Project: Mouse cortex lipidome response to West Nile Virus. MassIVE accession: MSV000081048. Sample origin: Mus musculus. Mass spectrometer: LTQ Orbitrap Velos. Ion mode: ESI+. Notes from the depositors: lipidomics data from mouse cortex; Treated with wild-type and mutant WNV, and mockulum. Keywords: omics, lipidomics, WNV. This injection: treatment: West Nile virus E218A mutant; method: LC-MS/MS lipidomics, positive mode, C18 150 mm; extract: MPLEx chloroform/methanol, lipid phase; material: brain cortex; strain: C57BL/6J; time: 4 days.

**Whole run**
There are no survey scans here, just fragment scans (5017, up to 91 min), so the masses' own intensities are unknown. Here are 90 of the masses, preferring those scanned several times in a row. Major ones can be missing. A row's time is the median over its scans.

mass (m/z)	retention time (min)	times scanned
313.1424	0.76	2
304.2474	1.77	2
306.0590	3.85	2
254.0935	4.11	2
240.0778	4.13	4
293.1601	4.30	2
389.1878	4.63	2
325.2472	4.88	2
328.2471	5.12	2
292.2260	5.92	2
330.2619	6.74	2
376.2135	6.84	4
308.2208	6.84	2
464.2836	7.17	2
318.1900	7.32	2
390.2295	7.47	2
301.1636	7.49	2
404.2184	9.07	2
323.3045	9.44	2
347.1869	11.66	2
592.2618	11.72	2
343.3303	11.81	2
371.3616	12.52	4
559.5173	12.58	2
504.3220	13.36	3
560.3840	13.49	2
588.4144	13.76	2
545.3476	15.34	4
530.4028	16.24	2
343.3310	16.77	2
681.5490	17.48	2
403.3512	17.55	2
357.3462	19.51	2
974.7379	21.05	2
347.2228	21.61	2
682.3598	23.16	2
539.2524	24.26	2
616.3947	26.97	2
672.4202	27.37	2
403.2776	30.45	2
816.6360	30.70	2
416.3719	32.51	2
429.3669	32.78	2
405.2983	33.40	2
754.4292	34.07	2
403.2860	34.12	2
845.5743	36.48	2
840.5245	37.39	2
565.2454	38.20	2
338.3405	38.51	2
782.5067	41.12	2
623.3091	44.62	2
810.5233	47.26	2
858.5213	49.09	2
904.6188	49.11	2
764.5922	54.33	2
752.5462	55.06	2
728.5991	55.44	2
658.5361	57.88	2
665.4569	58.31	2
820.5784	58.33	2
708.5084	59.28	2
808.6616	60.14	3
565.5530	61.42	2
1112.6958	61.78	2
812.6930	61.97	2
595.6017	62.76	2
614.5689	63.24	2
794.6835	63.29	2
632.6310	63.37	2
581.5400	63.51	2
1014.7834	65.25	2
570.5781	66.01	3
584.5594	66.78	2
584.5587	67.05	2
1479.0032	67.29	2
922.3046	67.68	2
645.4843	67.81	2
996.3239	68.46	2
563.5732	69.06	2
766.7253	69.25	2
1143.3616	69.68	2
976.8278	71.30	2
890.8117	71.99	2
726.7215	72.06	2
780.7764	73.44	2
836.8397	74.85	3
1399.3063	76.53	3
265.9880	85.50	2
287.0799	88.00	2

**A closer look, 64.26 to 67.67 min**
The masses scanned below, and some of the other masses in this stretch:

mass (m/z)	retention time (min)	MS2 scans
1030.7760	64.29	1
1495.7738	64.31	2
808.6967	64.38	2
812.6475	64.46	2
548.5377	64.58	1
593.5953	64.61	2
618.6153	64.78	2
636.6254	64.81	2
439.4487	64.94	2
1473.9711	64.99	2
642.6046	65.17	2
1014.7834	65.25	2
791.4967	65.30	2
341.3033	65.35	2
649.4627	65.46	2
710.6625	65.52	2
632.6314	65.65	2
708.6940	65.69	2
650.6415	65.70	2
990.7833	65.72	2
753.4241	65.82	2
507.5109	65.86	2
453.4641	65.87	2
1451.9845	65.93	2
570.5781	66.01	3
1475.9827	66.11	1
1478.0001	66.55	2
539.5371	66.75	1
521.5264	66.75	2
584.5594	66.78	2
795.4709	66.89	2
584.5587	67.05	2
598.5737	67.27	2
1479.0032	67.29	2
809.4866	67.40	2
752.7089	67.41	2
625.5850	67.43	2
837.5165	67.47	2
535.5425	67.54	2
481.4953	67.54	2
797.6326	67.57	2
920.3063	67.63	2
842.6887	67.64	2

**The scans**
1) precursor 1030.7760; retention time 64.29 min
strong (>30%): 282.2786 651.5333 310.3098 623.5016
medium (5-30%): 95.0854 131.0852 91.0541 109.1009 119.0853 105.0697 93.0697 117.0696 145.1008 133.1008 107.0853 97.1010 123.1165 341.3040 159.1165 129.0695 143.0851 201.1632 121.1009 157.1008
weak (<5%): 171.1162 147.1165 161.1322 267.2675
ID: Ion formula probably C61H109NO9P+. A better scan would help confirm this. Estimated probability 0.70.
Fragment ions:
  341.3040 C21H41O3+
  310.3098 C20H40NO+
  282.2786 C18H36NO+
  267.2675 C18H35O+
  201.1632 C15H21+
  171.1162 C13H15+
  161.1322 C12H17+
  159.1165 C12H15+
  157.1008 C12H13+
  147.1165 C11H15+
  145.1008 C11H13+
  143.0851 C11H11+
  133.1008 C10H13+
  131.0852 C10H11+
  129.0695 C10H9+
  123.1165 C9H15+
  121.1009 C9H13+
  119.0853 C9H11+
  117.0696 C9H9+
  109.1009 C8H13+
  107.0853 C8H11+
  105.0697 C8H9+
  97.1010 C7H13+
  95.0854 C7H11+
  93.0697 C7H9+
  91.0541 C7H7+
Chance of each structure for C61H108NO9P [M+H]+:
  CCC=CCC=CCC=CCCCCCCCCCC(=O)OCC(COP(=O)(O)OCCNC(=O)CCCCCCCCCCCCCCC)OC(=O)CCCCCCCCCC=CCC=CCC=CCC (6%)
  CCC=CCC=CCC=CCC=CCC=CCC=CCCCCCCCCCCCCCCCCC(=O)OCC(COP(=O)(O)OCCNC(=O)CCCCCCCCCCCCCCC)OC(=O)CCC (3%)
  CCC=CCC=CCC=CCCCCCCCCCC(=O)OC(COC(=O)CCCCCCC=CCC=CCC=CCCCCC)COP(=O)(O)OCCNC(=O)CCCCCCCCCCCCCCC (3%)
  not listed (88%)

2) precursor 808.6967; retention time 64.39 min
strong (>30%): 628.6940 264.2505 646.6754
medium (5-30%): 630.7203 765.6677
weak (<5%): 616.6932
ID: The ion is C49H94NO7+. A better scan would help confirm this.

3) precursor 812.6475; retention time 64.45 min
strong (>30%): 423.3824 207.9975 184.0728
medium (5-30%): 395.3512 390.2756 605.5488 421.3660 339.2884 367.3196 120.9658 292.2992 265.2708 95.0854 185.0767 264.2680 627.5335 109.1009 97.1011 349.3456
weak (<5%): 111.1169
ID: The ion is C47H91NO7P+. Estimated probability 0.97. Class: Glycerophospholipids.
Fragment ions:
  605.5488 C39H73O4+
  423.3824 C27H51O3+
  421.3660 C27H49O3+
  395.3512 C25H47O3+
  390.2756 C20H41NO4P+
  367.3196 C23H43O3+
  349.3456 C24H45O+
  339.2884 C21H39O3+
  292.2992 C20H38N+
  264.2680 C18H34N+
  184.0728 C5H15NO4P+
  111.1169 C8H15+
  109.1009 C8H13+
  97.1011 C7H13+
  95.0854 C7H11+

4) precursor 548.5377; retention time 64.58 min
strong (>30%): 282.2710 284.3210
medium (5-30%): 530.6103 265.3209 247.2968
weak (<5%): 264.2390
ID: The ion is C36H70NO2+. A better scan would help confirm this. Some main peaks are unassigned, so the spectrum may be mixed.

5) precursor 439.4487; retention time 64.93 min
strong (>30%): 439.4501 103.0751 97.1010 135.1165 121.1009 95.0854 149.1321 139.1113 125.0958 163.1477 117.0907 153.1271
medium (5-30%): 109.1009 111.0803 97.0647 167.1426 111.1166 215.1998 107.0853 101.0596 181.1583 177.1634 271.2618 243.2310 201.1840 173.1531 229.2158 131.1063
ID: Ion C29H59O2+, likely [M+H]+ of C29H58O2; structure open. Estimated probability 0.95. Class: Fatty Acyls.
Fragment ions:
  439.4501 C29H59O2+ (precursor)
  271.2618 C17H35O2+
  243.2310 C15H31O2+
  229.2158 C14H29O2+
  215.1998 C13H27O2+
  201.1840 C12H25O2+
  181.1583 C12H21O+
  177.1634 C13H21+
  173.1531 C10H21O2+
  167.1426 C11H19O+
  163.1477 C12H19+
  153.1271 C10H17O+
  149.1321 C11H17+
  139.1113 C9H15O+
  135.1165 C10H15+
  131.1063 C7H15O2+
  125.0958 C8H13O+
  121.1009 C9H13+
  117.0907 C6H13O2+
  111.1166 C8H15+
  111.0803 C7H11O+
  109.1009 C8H13+
  107.0853 C8H11+
  103.0751 C5H11O2+
  101.0596 C5H9O2+
  97.1010 C7H13+
  97.0647 C6H9O+
  95.0854 C7H11+
Chance of each structure for C29H58O2 [M+H]+:
  Methyl octacosanoate, CCCCCCCCCCCCCCCCCCCCCCCCCCCC(=O)OC (24%)
  ethyl heptacosanoate, CCCCCCCCCCCCCCCCCCCCCCCCCCC(=O)OCC (4%)
  pentyl tetracosanoate, CCCCCCCCCCCCCCCCCCCCCCCC(=O)OCCCCC (4%)
  not listed (68%)

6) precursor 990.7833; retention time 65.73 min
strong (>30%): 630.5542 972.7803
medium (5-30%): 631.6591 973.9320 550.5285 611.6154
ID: Ion formula probably C59H109NO8P+. Estimated probability 0.54.
Fragment ions:
  972.7803 C59H107NO7P+
  630.5542 C41H74O4+•

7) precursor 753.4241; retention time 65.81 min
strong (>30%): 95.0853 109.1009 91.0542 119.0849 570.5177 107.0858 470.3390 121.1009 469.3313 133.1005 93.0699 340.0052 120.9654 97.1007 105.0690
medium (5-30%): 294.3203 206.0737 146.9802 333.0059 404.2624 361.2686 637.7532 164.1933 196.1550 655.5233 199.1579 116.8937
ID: Ion formula probably C36H65O16+. Estimated probability 0.55.
Fragment ions:
  340.0052 C13H8O11+•
  133.1005 C10H13+
  121.1009 C9H13+
  119.0849 C9H11+
  109.1009 C8H13+
  107.0858 C8H11+
  105.0690 C8H9+
  97.1007 C7H13+
  95.0853 C7H11+
  93.0699 C7H9+
  91.0542 C7H7+
Chance of each structure for C36H64O16 [M+H]+:
  Emmyguyacin A, CCCCCC(CCCCCCCCCCCCCCCC(=O)OC1C(O)C(CO)OC(OC2OC(CO)C(O)C(O)C2O)C1O)OC(=O)C(=O)O (39%)
  not listed (61%)

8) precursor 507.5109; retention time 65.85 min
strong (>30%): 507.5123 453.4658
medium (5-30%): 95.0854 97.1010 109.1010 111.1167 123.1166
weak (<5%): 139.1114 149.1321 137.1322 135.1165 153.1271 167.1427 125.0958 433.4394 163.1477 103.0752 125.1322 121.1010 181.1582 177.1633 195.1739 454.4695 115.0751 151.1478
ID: Ion formula probably C34H67O2+. Estimated probability 0.52.
Fragment ions:
  507.5123 C34H67O2+ (precursor)
  453.4658 C30H61O2+
  433.4394 C30H57O+
  195.1739 C13H23O+
  181.1582 C12H21O+
  177.1633 C13H21+
  167.1427 C11H19O+
  163.1477 C12H19+
  153.1271 C10H17O+
  151.1478 C11H19+
  149.1321 C11H17+
  139.1114 C9H15O+
  137.1322 C10H17+
  135.1165 C10H15+
  125.1322 C9H17+
  125.0958 C8H13O+
  123.1166 C9H15+
  121.1010 C9H13+
  115.0751 C6H11O2+
  111.1167 C8H15+
  109.1010 C8H13+
  103.0752 C5H11O2+
  97.1010 C7H13+
  95.0854 C7H11+

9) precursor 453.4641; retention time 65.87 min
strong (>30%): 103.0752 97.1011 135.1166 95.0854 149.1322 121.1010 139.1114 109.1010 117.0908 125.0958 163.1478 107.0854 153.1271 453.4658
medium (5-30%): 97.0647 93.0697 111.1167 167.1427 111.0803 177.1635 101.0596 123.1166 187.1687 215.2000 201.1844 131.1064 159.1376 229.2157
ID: Tentatively methyl nonacosanoate, CCCCCCCCCCCCCCCCCCCCCCCCCCCCC(=O)OC or a related isomer (C30H60O2, [M+H]+). Estimated probability 0.51. Class: Fatty Acyls.
Fragment ions:
  453.4658 C30H61O2+ (precursor)
  229.2157 C14H29O2+
  215.2000 C13H27O2+
  201.1844 C12H25O2+
  187.1687 C11H23O2+
  177.1635 C13H21+
  167.1427 C11H19O+
  163.1478 C12H19+
  159.1376 C9H19O2+
  153.1271 C10H17O+
  149.1322 C11H17+
  139.1114 C9H15O+
  135.1166 C10H15+
  131.1064 C7H15O2+
  125.0958 C8H13O+
  123.1166 C9H15+
  121.1010 C9H13+
  117.0908 C6H13O2+
  111.1167 C8H15+
  111.0803 C7H11O+
  109.1010 C8H13+
  107.0854 C8H11+
  103.0752 C5H11O2+
  101.0596 C5H9O2+
  97.1011 C7H13+
  97.0647 C6H9O+
  95.0854 C7H11+
  93.0697 C7H9+
Chance of each structure for C30H60O2 [M+H]+:
  methyl nonacosanoate, CCCCCCCCCCCCCCCCCCCCCCCCCCCCC(=O)OC (37%)
  ethyl octacosanoate, CCCCCCCCCCCCCCCCCCCCCCCCCCCC(=O)OCC (6%)
  Octyl docosanoate, CCCCCCCCCCCCCCCCCCCCCC(=O)OCCCCCCCC (4%)
  not listed (53%)

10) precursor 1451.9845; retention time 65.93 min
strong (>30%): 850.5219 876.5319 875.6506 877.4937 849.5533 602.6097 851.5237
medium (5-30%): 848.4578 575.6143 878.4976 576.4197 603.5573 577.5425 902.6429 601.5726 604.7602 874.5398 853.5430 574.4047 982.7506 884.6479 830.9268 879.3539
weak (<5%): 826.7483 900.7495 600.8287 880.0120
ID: Ion formula probably C81H145O17P2+. Another ion of the same compound would help confirm this. Some main peaks are unassigned, so the spectrum may be mixed.

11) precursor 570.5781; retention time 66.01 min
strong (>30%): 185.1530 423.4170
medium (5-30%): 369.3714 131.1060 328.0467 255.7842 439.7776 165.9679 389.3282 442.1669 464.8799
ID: Tentative formulas, best first: C36H76NO3+ 0.50. If right, neutral C36H75NO3, [M+H]+. If C36H76NO3+: assigned product ions: 369.3714 C24H49O2+, 185.1530 C11H21O2+, 131.1060 C7H15O2+.

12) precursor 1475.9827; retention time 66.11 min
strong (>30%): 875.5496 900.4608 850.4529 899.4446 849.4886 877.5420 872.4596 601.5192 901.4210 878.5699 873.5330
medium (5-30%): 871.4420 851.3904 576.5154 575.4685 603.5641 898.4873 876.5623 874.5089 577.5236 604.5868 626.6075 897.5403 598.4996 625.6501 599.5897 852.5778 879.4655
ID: Ion formula probably C81H146NaO17P2+. A better scan would help confirm this. Some main peaks are unassigned, so the spectrum may be mixed.

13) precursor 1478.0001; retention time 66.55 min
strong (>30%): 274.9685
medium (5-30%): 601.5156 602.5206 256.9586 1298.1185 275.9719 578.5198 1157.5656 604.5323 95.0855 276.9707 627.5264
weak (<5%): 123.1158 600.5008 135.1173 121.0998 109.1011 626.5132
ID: Tentatively the lipid CL 72:5 (C81H148O17P2, [M+Na]+). A better scan would help confirm this. Estimated probability 0.54.
Fragment ions:
  274.9685 C3H10NaO9P2+
  256.9586 C3H8NaO8P2+
  135.1173 C10H15+
  123.1158 C9H15+
  109.1011 C8H13+
  95.0855 C7H11+

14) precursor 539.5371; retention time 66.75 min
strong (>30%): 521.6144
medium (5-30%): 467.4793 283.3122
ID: Ion formula probably C35H71O3+. Another ion of the same compound would help confirm this. Some main peaks are unassigned, so the spectrum may be mixed.

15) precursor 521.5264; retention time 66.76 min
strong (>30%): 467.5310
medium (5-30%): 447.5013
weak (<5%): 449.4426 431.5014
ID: Likely inorganic or metal-containing ion. A better scan would help confirm this. Estimated probability 0.78.

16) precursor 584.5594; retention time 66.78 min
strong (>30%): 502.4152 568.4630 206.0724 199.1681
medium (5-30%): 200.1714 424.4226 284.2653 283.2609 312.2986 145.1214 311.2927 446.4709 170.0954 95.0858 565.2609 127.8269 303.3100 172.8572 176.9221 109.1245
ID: Ion formula probably C36H74NO4+. Some main peaks are unassigned, so the spectrum may be mixed.

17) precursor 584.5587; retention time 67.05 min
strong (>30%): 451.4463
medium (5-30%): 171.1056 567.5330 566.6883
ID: Ion formula probably C36H74NO4+. Some main peaks are unassigned, so the spectrum may be mixed.

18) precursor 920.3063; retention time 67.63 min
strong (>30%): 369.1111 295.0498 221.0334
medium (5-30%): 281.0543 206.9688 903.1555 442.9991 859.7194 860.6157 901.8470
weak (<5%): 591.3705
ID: Likely siloxane background ion. A better scan would help confirm this. Estimated probability 0.93.

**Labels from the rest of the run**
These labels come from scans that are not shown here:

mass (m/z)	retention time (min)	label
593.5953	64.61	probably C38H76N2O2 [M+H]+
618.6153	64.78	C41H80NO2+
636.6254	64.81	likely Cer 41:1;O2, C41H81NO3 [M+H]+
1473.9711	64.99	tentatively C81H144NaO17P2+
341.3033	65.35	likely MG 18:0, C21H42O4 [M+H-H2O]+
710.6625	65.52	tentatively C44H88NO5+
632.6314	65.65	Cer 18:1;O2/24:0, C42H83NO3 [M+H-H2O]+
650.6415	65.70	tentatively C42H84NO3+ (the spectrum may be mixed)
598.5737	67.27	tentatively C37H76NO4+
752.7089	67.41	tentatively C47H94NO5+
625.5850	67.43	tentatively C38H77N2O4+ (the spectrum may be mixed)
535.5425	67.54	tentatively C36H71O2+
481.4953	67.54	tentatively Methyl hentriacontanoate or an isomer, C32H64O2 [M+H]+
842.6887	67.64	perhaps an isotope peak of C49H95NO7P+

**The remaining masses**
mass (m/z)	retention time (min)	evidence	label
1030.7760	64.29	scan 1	tentatively C61H109NO9P+
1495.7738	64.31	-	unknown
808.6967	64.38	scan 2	probably C49H94NO7+
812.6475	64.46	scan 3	C47H91NO7P+
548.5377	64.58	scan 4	probably C36H70NO2+ (the spectrum may be mixed)
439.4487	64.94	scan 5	probably C29H58O2 [M+H]+
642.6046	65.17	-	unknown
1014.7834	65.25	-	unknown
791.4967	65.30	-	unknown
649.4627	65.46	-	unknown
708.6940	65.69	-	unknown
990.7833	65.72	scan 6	tentatively C59H109NO8P+
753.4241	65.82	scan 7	tentatively C36H65O16+
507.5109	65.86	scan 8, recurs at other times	tentatively C34H67O2+ (perhaps background, or a peak's tail)
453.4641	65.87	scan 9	tentatively methyl nonacosanoate or an isomer, C30H60O2 [M+H]+
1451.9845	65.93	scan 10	tentatively C81H145O17P2+ (the spectrum may be mixed)
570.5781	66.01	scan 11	unknown
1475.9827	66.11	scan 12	tentatively C81H146NaO17P2+ (the spectrum may be mixed)
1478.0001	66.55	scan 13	tentatively CL 72:5, C81H148O17P2 [M+Na]+
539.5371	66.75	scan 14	tentatively C35H71O3+ (the spectrum may be mixed)
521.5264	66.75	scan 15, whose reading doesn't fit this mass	unknown
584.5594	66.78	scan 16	tentatively C36H74NO4+ (the spectrum may be mixed)
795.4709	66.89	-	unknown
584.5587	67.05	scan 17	tentatively C36H74NO4+ (the spectrum may be mixed)
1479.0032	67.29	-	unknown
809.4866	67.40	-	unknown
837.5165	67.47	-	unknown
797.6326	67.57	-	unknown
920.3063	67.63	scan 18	probably a siloxane background ion